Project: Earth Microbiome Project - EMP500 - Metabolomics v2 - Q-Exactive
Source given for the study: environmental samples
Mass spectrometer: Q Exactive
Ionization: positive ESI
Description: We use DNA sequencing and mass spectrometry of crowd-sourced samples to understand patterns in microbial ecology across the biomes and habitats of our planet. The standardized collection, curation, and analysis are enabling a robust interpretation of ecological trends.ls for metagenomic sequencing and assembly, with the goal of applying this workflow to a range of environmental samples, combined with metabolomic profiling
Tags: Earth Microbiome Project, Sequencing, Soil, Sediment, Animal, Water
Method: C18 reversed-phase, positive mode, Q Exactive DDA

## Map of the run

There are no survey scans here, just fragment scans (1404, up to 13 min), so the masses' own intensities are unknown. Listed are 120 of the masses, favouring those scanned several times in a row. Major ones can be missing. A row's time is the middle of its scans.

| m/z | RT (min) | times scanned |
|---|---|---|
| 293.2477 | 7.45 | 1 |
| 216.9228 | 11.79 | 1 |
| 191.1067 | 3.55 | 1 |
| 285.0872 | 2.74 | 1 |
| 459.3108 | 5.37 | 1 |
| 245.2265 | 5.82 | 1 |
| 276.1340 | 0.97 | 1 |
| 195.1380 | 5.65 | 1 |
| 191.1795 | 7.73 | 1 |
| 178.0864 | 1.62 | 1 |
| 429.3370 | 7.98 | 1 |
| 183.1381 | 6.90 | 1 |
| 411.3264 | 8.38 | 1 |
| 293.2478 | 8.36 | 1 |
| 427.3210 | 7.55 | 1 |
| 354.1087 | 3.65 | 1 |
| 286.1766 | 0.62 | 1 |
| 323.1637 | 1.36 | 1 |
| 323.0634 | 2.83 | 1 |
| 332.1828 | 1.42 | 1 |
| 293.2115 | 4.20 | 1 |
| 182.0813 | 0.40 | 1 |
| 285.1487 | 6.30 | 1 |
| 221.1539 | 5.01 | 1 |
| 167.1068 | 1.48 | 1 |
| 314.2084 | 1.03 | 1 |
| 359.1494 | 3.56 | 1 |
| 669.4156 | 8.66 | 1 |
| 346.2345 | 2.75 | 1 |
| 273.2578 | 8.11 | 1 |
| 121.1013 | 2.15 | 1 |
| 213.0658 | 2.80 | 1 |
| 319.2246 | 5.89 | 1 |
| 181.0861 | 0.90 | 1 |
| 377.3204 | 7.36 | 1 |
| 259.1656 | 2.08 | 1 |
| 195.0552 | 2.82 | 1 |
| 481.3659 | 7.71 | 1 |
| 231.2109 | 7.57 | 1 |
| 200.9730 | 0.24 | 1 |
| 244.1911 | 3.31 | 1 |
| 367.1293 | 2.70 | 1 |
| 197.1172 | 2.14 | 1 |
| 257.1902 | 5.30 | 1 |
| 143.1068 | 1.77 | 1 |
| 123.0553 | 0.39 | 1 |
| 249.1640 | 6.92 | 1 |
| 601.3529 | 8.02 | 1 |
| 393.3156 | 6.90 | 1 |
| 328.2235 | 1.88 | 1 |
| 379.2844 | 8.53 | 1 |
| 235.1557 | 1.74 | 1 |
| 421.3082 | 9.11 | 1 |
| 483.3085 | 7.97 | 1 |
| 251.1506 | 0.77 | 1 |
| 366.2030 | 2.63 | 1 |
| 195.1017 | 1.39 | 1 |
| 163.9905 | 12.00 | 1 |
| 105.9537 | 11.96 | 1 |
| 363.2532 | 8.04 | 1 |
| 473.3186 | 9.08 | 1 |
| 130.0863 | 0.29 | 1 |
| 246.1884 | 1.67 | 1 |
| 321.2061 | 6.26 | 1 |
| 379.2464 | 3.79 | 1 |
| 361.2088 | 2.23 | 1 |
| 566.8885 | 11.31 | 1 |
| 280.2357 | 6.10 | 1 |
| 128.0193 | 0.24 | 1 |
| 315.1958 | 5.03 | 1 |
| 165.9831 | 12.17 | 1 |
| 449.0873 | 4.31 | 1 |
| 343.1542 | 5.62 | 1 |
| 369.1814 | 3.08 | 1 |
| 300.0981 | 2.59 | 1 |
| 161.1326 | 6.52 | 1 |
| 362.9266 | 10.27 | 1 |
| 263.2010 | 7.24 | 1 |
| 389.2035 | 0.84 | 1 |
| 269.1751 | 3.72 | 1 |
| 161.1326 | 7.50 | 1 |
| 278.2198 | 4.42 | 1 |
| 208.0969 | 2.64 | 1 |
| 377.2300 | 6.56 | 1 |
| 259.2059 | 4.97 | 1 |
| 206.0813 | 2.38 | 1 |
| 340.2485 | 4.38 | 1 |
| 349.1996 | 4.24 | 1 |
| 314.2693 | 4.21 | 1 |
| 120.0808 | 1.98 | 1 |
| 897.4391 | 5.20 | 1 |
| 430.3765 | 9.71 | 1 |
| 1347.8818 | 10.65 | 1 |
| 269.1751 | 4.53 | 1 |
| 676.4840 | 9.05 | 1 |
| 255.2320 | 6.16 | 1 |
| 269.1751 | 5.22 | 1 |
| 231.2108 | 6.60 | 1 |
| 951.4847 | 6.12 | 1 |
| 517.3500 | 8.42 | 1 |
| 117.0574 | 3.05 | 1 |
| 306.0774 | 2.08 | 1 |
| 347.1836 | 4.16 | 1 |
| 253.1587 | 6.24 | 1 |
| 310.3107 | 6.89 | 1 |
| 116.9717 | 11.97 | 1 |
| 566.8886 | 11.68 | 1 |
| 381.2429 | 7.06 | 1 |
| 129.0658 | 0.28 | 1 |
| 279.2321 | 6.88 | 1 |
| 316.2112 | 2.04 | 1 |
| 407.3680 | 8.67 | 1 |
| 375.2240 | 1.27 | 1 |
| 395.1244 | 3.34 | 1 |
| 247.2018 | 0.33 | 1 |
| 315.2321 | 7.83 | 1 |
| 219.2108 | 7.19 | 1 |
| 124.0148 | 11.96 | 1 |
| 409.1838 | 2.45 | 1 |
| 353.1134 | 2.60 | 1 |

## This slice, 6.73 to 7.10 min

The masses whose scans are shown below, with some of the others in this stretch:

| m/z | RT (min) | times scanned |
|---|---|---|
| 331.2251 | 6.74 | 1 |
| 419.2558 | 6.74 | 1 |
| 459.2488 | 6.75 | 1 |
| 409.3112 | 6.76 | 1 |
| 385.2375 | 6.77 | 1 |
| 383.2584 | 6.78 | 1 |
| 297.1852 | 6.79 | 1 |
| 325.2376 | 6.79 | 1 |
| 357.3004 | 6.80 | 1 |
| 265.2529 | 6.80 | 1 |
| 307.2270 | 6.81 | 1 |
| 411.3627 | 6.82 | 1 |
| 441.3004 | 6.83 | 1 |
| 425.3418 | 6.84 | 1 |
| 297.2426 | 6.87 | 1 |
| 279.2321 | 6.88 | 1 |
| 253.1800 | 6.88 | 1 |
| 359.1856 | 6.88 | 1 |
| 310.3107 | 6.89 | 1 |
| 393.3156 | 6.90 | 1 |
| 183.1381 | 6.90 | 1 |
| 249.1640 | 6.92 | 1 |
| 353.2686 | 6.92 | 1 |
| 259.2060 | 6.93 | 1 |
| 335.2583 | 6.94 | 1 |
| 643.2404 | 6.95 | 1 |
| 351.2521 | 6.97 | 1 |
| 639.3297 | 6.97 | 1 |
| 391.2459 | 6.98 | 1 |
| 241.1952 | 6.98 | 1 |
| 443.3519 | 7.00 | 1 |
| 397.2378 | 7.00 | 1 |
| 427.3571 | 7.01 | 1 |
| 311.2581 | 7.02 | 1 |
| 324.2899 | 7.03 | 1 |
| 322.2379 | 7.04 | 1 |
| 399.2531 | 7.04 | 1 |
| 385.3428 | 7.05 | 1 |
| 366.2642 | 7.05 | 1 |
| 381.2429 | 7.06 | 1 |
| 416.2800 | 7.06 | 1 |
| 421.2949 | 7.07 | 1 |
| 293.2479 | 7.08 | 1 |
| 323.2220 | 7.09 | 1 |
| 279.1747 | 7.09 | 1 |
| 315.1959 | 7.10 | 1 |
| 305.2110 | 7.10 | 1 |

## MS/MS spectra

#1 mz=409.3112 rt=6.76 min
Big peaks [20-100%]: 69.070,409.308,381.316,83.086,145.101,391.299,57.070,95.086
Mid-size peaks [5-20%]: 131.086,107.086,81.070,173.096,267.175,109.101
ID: Ion formula C28H41O2+; adduct and structure open.
Peak assignments: 57.070 = C4H9+; 69.070 = C5H9+; 81.070 = C6H9+; 83.086 = C6H11+; 95.086 = C7H11+; 107.086 = C8H11+; 109.101 = C8H13+; 131.086 = C10H11+; 145.101 = C11H13+; 173.096 = C12H13O+; 267.175 = C19H23O+; 381.316 = C27H41O+; 391.299 = C28H39O+; 409.308 = C28H41O2+ (precursor)

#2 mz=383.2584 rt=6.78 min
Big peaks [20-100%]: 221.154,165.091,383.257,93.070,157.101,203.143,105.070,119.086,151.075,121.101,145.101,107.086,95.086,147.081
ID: Ion formula C25H35O3+; adduct and structure open.
Peak assignments: 93.070 = C7H9+; 95.086 = C7H11+; 105.070 = C8H9+; 107.086 = C8H11+; 119.086 = C9H11+; 145.101 = C11H13+; 147.081 = C10H11O+; 151.075 = C9H11O2+; 157.101 = C12H13+; 165.091 = C10H13O2+; 203.143 = C14H19O+; 221.154 = C14H21O2+; 383.257 = C25H35O3+ (precursor)

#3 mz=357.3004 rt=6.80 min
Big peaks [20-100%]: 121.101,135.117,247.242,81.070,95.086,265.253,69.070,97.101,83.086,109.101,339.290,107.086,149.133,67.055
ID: Lipid MG 18:1 (C21H40O4, [M+H]+); chains and positions are not fixed.
Peak assignments: 67.055 = C5H7+; 69.070 = C5H9+; 81.070 = C6H9+; 83.086 = C6H11+; 95.086 = C7H11+; 97.101 = C7H13+; 107.086 = C8H11+; 109.101 = C8H13+; 135.117 = C10H15+; 149.133 = C11H17+; 247.242 = C18H31+; 265.253 = C18H33O+; 339.290 = C21H39O3+

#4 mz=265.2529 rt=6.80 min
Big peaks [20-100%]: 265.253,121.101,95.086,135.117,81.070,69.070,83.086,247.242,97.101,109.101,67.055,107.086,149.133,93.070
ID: Ion formula C18H33O+; adduct and structure open. Class: Fatty Acyls.
Peak assignments: 67.055 = C5H7+; 69.070 = C5H9+; 81.070 = C6H9+; 83.086 = C6H11+; 93.070 = C7H9+; 95.086 = C7H11+; 97.101 = C7H13+; 107.086 = C8H11+; 109.101 = C8H13+; 135.117 = C10H15+; 149.133 = C11H17+; 247.242 = C18H31+; 265.253 = C18H33O+ (precursor)

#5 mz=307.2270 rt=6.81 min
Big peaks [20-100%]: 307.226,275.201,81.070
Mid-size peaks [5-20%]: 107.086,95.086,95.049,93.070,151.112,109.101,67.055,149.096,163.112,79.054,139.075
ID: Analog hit: FA 18:3;O2 | [M+H-H2O]+ | delta +14.0157 | +CH2. That gives C19H31O3+. Reads as one more CH2 (methylated form or homolog). The link is tentative.
Peak assignments: 67.055 = C5H7+; 79.054 = C6H7+; 81.070 = C6H9+; 93.070 = C7H9+; 95.049 = C6H7O+; 95.086 = C7H11+; 107.086 = C8H11+; 109.101 = C8H13+; 149.096 = C10H13O+; 151.112 = C10H15O+; 163.112 = C11H15O+; 275.201 = C18H27O2+; 307.226 = C19H31O3+ (precursor)

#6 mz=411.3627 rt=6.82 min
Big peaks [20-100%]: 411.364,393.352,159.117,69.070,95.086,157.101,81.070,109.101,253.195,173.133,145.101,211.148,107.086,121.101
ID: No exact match. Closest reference: 7alpha-Hydroxycholesterol, CC(C)CCCC(C)C1CCC2C3C(O)C=C4CC(O)CCC4(C)C3CCC12C ([M+H-H2O]+ 385.3465), shifted by +26.0157 (+C2H2). That gives C29H47O+. Probably C2H2 more (two carbons and a double bond); the site is not known. The formula is firmer than the structure.
Peak assignments: 69.070 = C5H9+; 81.070 = C6H9+; 95.086 = C7H11+; 107.086 = C8H11+; 109.101 = C8H13+; 145.101 = C11H13+; 157.101 = C12H13+; 159.117 = C12H15+; 173.133 = C13H17+; 211.148 = C16H19+; 253.195 = C19H25+; 393.352 = C29H45+; 411.364 = C29H47O+ (precursor)

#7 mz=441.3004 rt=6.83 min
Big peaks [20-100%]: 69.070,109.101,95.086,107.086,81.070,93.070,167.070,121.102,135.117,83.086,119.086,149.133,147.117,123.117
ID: Ion formula C28H41O4+; adduct and structure open.
Peak assignments: 69.070 = C5H9+; 81.070 = C6H9+; 83.086 = C6H11+; 93.070 = C7H9+; 95.086 = C7H11+; 107.086 = C8H11+; 109.101 = C8H13+; 119.086 = C9H11+; 123.117 = C9H15+; 135.117 = C10H15+; 147.117 = C11H15+; 149.133 = C11H17+; 167.070 = C9H11O3+

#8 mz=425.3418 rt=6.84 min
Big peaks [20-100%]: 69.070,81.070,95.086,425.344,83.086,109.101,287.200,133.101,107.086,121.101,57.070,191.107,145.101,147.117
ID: Ion formula C29H45O2+; adduct and structure open.
Peak assignments: 57.070 = C4H9+; 69.070 = C5H9+; 81.070 = C6H9+; 83.086 = C6H11+; 95.086 = C7H11+; 107.086 = C8H11+; 109.101 = C8H13+; 145.101 = C11H13+; 147.117 = C11H15+; 191.107 = C12H15O2+; 287.200 = C19H27O2+; 425.344 = C29H45O2+ (precursor)

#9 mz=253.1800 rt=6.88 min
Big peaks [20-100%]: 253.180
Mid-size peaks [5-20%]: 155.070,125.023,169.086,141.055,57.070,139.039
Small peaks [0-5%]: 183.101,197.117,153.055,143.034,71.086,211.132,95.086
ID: Likely formula C15H24O3 ([M+H]+, ion C15H25O3+). Class: Pyrans.
Peak assignments: 57.070 = C4H9+; 71.086 = C5H11+; 95.086 = C7H11+; 125.023 = C6H5O3+; 139.039 = C7H7O3+; 141.055 = C7H9O3+; 153.055 = C8H9O3+; 155.070 = C8H11O3+; 169.086 = C9H13O3+; 183.101 = C10H15O3+; 197.117 = C11H17O3+; 211.132 = C12H19O3+; 253.180 = C15H25O3+ (precursor)

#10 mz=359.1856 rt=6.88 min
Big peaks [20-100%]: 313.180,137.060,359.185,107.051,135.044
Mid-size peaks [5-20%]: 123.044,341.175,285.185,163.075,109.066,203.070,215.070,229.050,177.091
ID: Ion formula C21H27O5+; adduct and structure open.
Peak assignments: 123.044 = C7H7O2+; 135.044 = C8H7O2+; 137.060 = C8H9O2+; 163.075 = C10H11O2+; 177.091 = C11H13O2+; 203.070 = C12H11O3+; 215.070 = C13H11O3+; 229.050 = C13H9O4+; 285.185 = C19H25O2+; 313.180 = C20H25O3+; 341.175 = C21H25O4+; 359.185 = C21H27O5+ (precursor)

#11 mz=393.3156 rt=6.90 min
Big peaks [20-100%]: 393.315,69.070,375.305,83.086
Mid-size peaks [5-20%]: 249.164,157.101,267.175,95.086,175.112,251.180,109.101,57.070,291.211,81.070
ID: Ion formula C28H41O+; adduct and structure open.
Peak assignments: 57.070 = C4H9+; 69.070 = C5H9+; 81.070 = C6H9+; 83.086 = C6H11+; 95.086 = C7H11+; 109.101 = C8H13+; 157.101 = C12H13+; 175.112 = C12H15O+; 249.164 = C19H21+; 251.180 = C19H23+; 267.175 = C19H23O+; 291.211 = C22H27+; 375.305 = C28H39+; 393.315 = C28H41O+ (precursor)

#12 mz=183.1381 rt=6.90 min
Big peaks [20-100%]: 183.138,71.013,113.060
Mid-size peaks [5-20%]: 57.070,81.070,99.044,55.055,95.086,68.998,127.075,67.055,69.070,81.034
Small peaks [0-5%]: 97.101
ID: Ion formula C11H19O2+; adduct and structure open.
Peak assignments: 55.055 = C4H7+; 57.070 = C4H9+; 67.055 = C5H7+; 68.998 = C3HO2+; 69.070 = C5H9+; 71.013 = C3H3O2+; 81.034 = C5H5O+; 81.070 = C6H9+; 95.086 = C7H11+; 97.101 = C7H13+; 99.044 = C5H7O2+; 113.060 = C6H9O2+; 127.075 = C7H11O2+; 183.138 = C11H19O2+ (precursor)

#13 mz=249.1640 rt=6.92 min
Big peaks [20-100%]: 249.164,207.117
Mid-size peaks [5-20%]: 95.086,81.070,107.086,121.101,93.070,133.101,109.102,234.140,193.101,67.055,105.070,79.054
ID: Ion formula C19H21+; adduct and structure open.
Peak assignments: 67.055 = C5H7+; 79.054 = C6H7+; 81.070 = C6H9+; 93.070 = C7H9+; 95.086 = C7H11+; 105.070 = C8H9+; 107.086 = C8H11+; 109.102 = C8H13+; 193.101 = C15H13+; 207.117 = C16H15+; 234.140 = C18H18+•; 249.164 = C19H21+ (precursor)

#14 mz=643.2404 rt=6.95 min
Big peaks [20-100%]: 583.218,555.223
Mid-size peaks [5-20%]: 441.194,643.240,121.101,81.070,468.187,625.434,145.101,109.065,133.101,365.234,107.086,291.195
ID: Losses from the precursor: C2H4O2 to 583.218. Small ions: 145.101 C11H13+, 109.065 C7H9O+, 107.086 C8H11+.

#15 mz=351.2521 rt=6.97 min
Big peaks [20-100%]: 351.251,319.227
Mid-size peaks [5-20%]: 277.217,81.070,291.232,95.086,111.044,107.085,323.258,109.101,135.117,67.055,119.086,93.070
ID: Ion formula C21H35O4+; adduct and structure open.
Peak assignments: 67.055 = C5H7+; 81.070 = C6H9+; 93.070 = C7H9+; 95.086 = C7H11+; 107.085 = C8H11+; 109.101 = C8H13+; 111.044 = C6H7O2+; 119.086 = C9H11+; 135.117 = C10H15+; 277.217 = C18H29O2+; 291.232 = C19H31O2+; 319.227 = C20H31O3+; 323.258 = C20H35O3+; 351.251 = C21H35O4+ (precursor)

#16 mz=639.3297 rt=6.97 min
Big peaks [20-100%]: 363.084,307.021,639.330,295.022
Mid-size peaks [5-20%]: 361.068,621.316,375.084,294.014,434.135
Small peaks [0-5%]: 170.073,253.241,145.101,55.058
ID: Ion formula probably C28H55NaO12P+. The selected precursor is its M+2 isotope peak.

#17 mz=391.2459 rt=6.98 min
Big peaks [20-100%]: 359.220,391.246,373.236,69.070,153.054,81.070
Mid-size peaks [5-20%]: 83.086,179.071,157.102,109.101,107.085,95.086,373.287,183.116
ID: Likely formula C21H36O5 ([M+Na]+, ion C21H36NaO5+).
Peak assignments: 69.070 = C5H9+; 81.070 = C6H9+; 83.086 = C6H11+; 95.086 = C7H11+; 107.085 = C8H11+; 109.101 = C8H13+; 153.054 = C8H9O3+; 157.102 = C12H13+; 179.071 = C10H11O3+; 183.116 = C14H15+; 359.220 = C20H32NaO4+; 373.236 = C21H34NaO4+; 391.246 = C21H36NaO5+ (precursor)

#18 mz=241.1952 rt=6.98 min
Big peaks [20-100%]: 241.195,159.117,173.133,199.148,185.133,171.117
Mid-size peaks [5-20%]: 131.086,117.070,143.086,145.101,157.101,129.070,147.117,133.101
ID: Ion formula C18H25+; adduct and structure open.
Peak assignments: 117.070 = C9H9+; 129.070 = C10H9+; 131.086 = C10H11+; 143.086 = C11H11+; 145.101 = C11H13+; 147.117 = C11H15+; 157.101 = C12H13+; 159.117 = C12H15+; 171.117 = C13H15+; 173.133 = C13H17+; 185.133 = C14H17+; 199.148 = C15H19+; 241.195 = C18H25+ (precursor)

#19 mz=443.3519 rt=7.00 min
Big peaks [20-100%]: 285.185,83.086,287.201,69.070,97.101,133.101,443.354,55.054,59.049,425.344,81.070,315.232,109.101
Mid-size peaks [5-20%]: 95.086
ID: Ion formula C29H47O3+; adduct and structure open. Class: Steroids and steroid derivatives.
Peak assignments: 55.054 = C4H7+; 59.049 = C3H7O+; 69.070 = C5H9+; 81.070 = C6H9+; 83.086 = C6H11+; 95.086 = C7H11+; 97.101 = C7H13+; 109.101 = C8H13+; 285.185 = C19H25O2+; 287.201 = C19H27O2+; 315.232 = C21H31O2+; 443.354 = C29H47O3+ (precursor)

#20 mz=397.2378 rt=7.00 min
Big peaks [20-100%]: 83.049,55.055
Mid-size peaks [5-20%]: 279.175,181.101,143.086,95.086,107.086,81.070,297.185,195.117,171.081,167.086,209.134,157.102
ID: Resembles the [M+H-H2O]+ spectrum of vibsanin B (CC(C)=CCCC1(C)C=CC(OC(=O)C=C(C)C)C(C)(O)C=CC(=O)C(CO)=CC1, m/z 399.2530); the precursor differs by -H2. Ion formula C25H33O4+. The scaffold is a hypothesis.
Peak assignments: 55.055 = C4H7+; 81.070 = C6H9+; 83.049 = C5H7O+; 95.086 = C7H11+; 107.086 = C8H11+; 143.086 = C11H11+; 157.102 = C12H13+; 167.086 = C13H11+; 181.101 = C14H13+; 195.117 = C15H15+; 279.175 = C20H23O+; 297.185 = C20H25O2+

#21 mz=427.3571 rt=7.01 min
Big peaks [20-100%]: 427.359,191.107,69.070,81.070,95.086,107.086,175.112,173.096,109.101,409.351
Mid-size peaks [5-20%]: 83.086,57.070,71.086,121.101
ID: Ion formula C29H47O2+; adduct and structure open. Class: Steroids and steroid derivatives.
Ranked candidates for C29H46O2 [M+H]+: CCC(CCC(C)C1CCC2(C)C1CCC1C2CC(=O)C2=CC(=O)CCC21C)C(C)C, p=0.07; CCC(CCC(C)C1CCC2C3=CC(=O)C4CC(=O)CCC4(C)C3CCC21C)C(C)C (in silico), p=0.06; none of these, p=0.87
Peak assignments: 57.070 = C4H9+; 69.070 = C5H9+; 71.086 = C5H11+; 81.070 = C6H9+; 83.086 = C6H11+; 95.086 = C7H11+; 107.086 = C8H11+; 109.101 = C8H13+; 173.096 = C12H13O+; 175.112 = C12H15O+; 191.107 = C12H15O2+; 427.359 = C29H47O2+ (precursor)

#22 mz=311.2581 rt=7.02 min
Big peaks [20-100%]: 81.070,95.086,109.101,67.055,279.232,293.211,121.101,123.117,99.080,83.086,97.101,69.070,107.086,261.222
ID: Ion formula C19H35O3+; adduct and structure open.
Peak assignments: 67.055 = C5H7+; 69.070 = C5H9+; 81.070 = C6H9+; 83.086 = C6H11+; 95.086 = C7H11+; 97.101 = C7H13+; 99.080 = C6H11O+; 107.086 = C8H11+; 109.101 = C8H13+; 123.117 = C9H15+; 261.222 = C18H29O+; 279.232 = C18H31O2+

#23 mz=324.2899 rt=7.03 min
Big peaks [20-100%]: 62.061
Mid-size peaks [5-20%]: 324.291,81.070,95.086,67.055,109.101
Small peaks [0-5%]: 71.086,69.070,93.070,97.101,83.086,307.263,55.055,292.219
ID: Lipid NAE 18:2 (C20H37NO2, [M+H]+); chains and positions are not fixed.
Peak assignments: 62.061 = C2H8NO+; 67.055 = C5H7+; 69.070 = C5H9+; 71.086 = C5H11+; 81.070 = C6H9+; 95.086 = C7H11+; 109.101 = C8H13+; 324.291 = C20H38NO2+ (precursor)

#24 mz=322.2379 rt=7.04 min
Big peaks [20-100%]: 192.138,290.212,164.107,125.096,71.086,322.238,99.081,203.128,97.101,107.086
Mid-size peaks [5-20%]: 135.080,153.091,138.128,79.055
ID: Likely formula C19H31NO3 ([M+H]+, ion C19H32NO3+). Class: Organooxygen compounds.
Peak assignments: 71.086 = C5H11+; 79.055 = C6H7+; 97.101 = C7H13+; 99.081 = C6H11O+; 107.086 = C8H11+; 125.096 = C8H13O+; 135.080 = C9H11O+; 138.128 = C9H16N+; 153.091 = C9H13O2+; 164.107 = C10H14NO+; 192.138 = C12H18NO+; 290.212 = C18H28NO2+; 322.238 = C19H32NO3+ (precursor)

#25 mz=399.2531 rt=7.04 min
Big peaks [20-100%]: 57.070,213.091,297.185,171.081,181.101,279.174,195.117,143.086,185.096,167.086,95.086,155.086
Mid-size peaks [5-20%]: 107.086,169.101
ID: Ion formula C25H35O4+; adduct and structure open.
Peak assignments: 57.070 = C4H9+; 95.086 = C7H11+; 107.086 = C8H11+; 143.086 = C11H11+; 155.086 = C12H11+; 167.086 = C13H11+; 169.101 = C13H13+; 171.081 = C12H11O+; 181.101 = C14H13+; 185.096 = C13H13O+; 195.117 = C15H15+; 213.091 = C14H13O2+; 279.174 = C20H23O+; 297.185 = C20H25O2+

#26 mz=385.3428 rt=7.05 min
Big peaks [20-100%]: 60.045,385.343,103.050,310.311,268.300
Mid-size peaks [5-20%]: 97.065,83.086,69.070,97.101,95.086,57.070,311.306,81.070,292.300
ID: Losses from the precursor: C2H5NO2 to 310.311. Candidate ion formulas, none certain: C22H45N2O3+ 0.82. If right, neutral C22H44N2O3, [M+H]+. Assuming C22H45N2O3+: fragment formulas: 311.306 C19H39N2O+, 310.311 C20H40NO+, 292.300 C20H38N+, 268.300 C18H38N+, 103.050 C3H7N2O2+, 97.101 C7H13+, 97.065 C6H9O+, 95.086 C7H11+, 83.086 C6H11+, 81.070 C6H9+, 69.070 C5H9+, 60.045 C2H6NO+, 57.070 C4H9+.

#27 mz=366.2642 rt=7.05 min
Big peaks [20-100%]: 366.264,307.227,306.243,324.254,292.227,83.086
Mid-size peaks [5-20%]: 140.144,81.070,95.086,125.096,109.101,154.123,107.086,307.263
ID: Ion formula C21H36NO4+; adduct and structure open.
Peak assignments: 81.070 = C6H9+; 83.086 = C6H11+; 95.086 = C7H11+; 107.086 = C8H11+; 109.101 = C8H13+; 125.096 = C8H13O+; 140.144 = C9H18N+; 154.123 = C9H16NO+; 292.227 = C18H30NO2+; 306.243 = C19H32NO2+; 307.227 = C19H31O3+; 307.263 = C20H35O2+; 324.254 = C19H34NO3+; 366.264 = C21H36NO4+ (precursor)

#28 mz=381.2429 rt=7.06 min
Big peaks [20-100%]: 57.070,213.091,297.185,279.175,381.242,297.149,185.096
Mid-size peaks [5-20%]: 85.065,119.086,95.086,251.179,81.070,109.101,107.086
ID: Ion formula probably C25H33O3+.
Peak assignments: 57.070 = C4H9+; 81.070 = C6H9+; 85.065 = C5H9O+; 95.086 = C7H11+; 107.086 = C8H11+; 109.101 = C8H13+; 119.086 = C9H11+; 185.096 = C13H13O+; 213.091 = C14H13O2+; 251.179 = C19H23+; 279.175 = C20H23O+; 297.149 = C19H21O3+; 297.185 = C20H25O2+; 381.242 = C25H33O3+ (precursor)

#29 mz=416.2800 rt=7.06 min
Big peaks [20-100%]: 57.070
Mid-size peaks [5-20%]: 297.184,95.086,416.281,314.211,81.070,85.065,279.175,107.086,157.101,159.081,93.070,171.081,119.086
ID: Ion formula C25H38NO4+; adduct and structure open.
Peak assignments: 57.070 = C4H9+; 81.070 = C6H9+; 85.065 = C5H9O+; 93.070 = C7H9+; 95.086 = C7H11+; 107.086 = C8H11+; 119.086 = C9H11+; 157.101 = C12H13+; 159.081 = C11H11O+; 171.081 = C12H11O+; 297.184 = C20H25O2+; 314.211 = C20H28NO2+; 416.281 = C25H38NO4+ (precursor)

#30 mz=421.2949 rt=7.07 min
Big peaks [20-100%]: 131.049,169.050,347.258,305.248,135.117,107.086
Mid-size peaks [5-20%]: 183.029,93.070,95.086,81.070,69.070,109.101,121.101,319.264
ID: Ion formula probably C25H41O5+.
Peak assignments: 69.070 = C5H9+; 81.070 = C6H9+; 93.070 = C7H9+; 95.086 = C7H11+; 107.086 = C8H11+; 109.101 = C8H13+; 131.049 = C9H7O+; 135.117 = C10H15+; 169.050 = C8H9O4+; 183.029 = C8H7O5+; 305.248 = C20H33O2+; 319.264 = C21H35O2+; 347.258 = C22H35O3+

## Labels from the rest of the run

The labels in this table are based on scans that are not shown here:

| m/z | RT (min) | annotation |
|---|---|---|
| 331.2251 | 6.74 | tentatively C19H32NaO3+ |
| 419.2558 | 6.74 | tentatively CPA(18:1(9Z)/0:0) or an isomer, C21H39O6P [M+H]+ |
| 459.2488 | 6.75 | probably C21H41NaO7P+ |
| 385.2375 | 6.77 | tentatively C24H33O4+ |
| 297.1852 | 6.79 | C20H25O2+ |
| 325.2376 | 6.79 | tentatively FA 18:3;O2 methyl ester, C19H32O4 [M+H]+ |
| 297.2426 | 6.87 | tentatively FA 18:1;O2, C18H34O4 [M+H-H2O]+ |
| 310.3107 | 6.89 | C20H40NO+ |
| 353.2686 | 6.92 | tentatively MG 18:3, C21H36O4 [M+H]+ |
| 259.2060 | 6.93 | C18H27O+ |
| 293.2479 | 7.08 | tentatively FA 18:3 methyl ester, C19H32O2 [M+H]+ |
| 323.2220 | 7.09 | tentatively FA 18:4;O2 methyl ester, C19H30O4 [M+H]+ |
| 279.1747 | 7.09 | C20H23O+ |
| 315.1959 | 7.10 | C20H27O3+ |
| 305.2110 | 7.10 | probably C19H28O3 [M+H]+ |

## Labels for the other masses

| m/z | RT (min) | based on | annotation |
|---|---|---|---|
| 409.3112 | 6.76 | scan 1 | C28H41O2+ |
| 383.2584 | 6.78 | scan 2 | C25H35O3+ |
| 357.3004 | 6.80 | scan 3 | MG 18:1, C21H40O4 [M+H]+ |
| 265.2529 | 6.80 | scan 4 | C18H33O+ |
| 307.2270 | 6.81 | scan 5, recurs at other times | C19H31O3+ (perhaps background, or a peak's tail) |
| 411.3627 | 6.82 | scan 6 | C29H47O+ |
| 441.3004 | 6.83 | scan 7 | C28H41O4+ |
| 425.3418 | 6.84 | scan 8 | C29H45O2+ |
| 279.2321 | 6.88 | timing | probably [M+H-2H2O]+ of the molecule that gives 297.2426 (tentatively FA 18:1;O2) |
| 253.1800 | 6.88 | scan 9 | probably C15H24O3 [M+H]+ |
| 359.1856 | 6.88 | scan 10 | C21H27O5+ |
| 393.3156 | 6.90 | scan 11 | C28H41O+ |
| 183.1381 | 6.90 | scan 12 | C11H19O2+ |
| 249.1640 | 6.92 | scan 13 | C19H21+ |
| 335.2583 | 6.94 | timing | probably [M+H-H2O]+ of the molecule that gives 353.2686 (tentatively MG 18:3) |
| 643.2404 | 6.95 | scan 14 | unlabelled |
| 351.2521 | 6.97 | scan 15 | C21H35O4+ |
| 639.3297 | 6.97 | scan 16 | perhaps an isotope peak of C28H55NaO12P+ |
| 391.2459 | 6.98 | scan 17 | probably C21H36O5 [M+Na]+ |
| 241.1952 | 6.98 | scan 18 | C18H25+ |
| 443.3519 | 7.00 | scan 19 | C29H47O3+ |
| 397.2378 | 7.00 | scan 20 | C25H33O4+ |
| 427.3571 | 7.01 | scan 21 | C29H47O2+ |
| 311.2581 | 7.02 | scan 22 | C19H35O3+ |
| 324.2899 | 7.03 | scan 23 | NAE 18:2, C20H37NO2 [M+H]+ |
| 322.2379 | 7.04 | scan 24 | probably C19H31NO3 [M+H]+ |
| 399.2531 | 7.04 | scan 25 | C25H35O4+ |
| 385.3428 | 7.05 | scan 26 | unlabelled |
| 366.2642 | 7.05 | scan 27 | C21H36NO4+ |
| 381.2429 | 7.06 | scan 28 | tentatively C25H33O3+ |
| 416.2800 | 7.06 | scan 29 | C25H38NO4+ |
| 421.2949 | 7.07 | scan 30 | tentatively C25H41O5+ |

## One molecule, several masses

- At 6.87 min, 2 masses probably come from one molecule, tentatively FA 18:1;O2 (C18H34O4): 297.2426 [M+H-H2O]+ and 279.2321 [M+H-2H2O]+.
- At 6.92 min, 2 masses probably come from one molecule, tentatively MG 18:3 (C21H36O4): 353.2686 [M+H]+ and 335.2583 [M+H-H2O]+.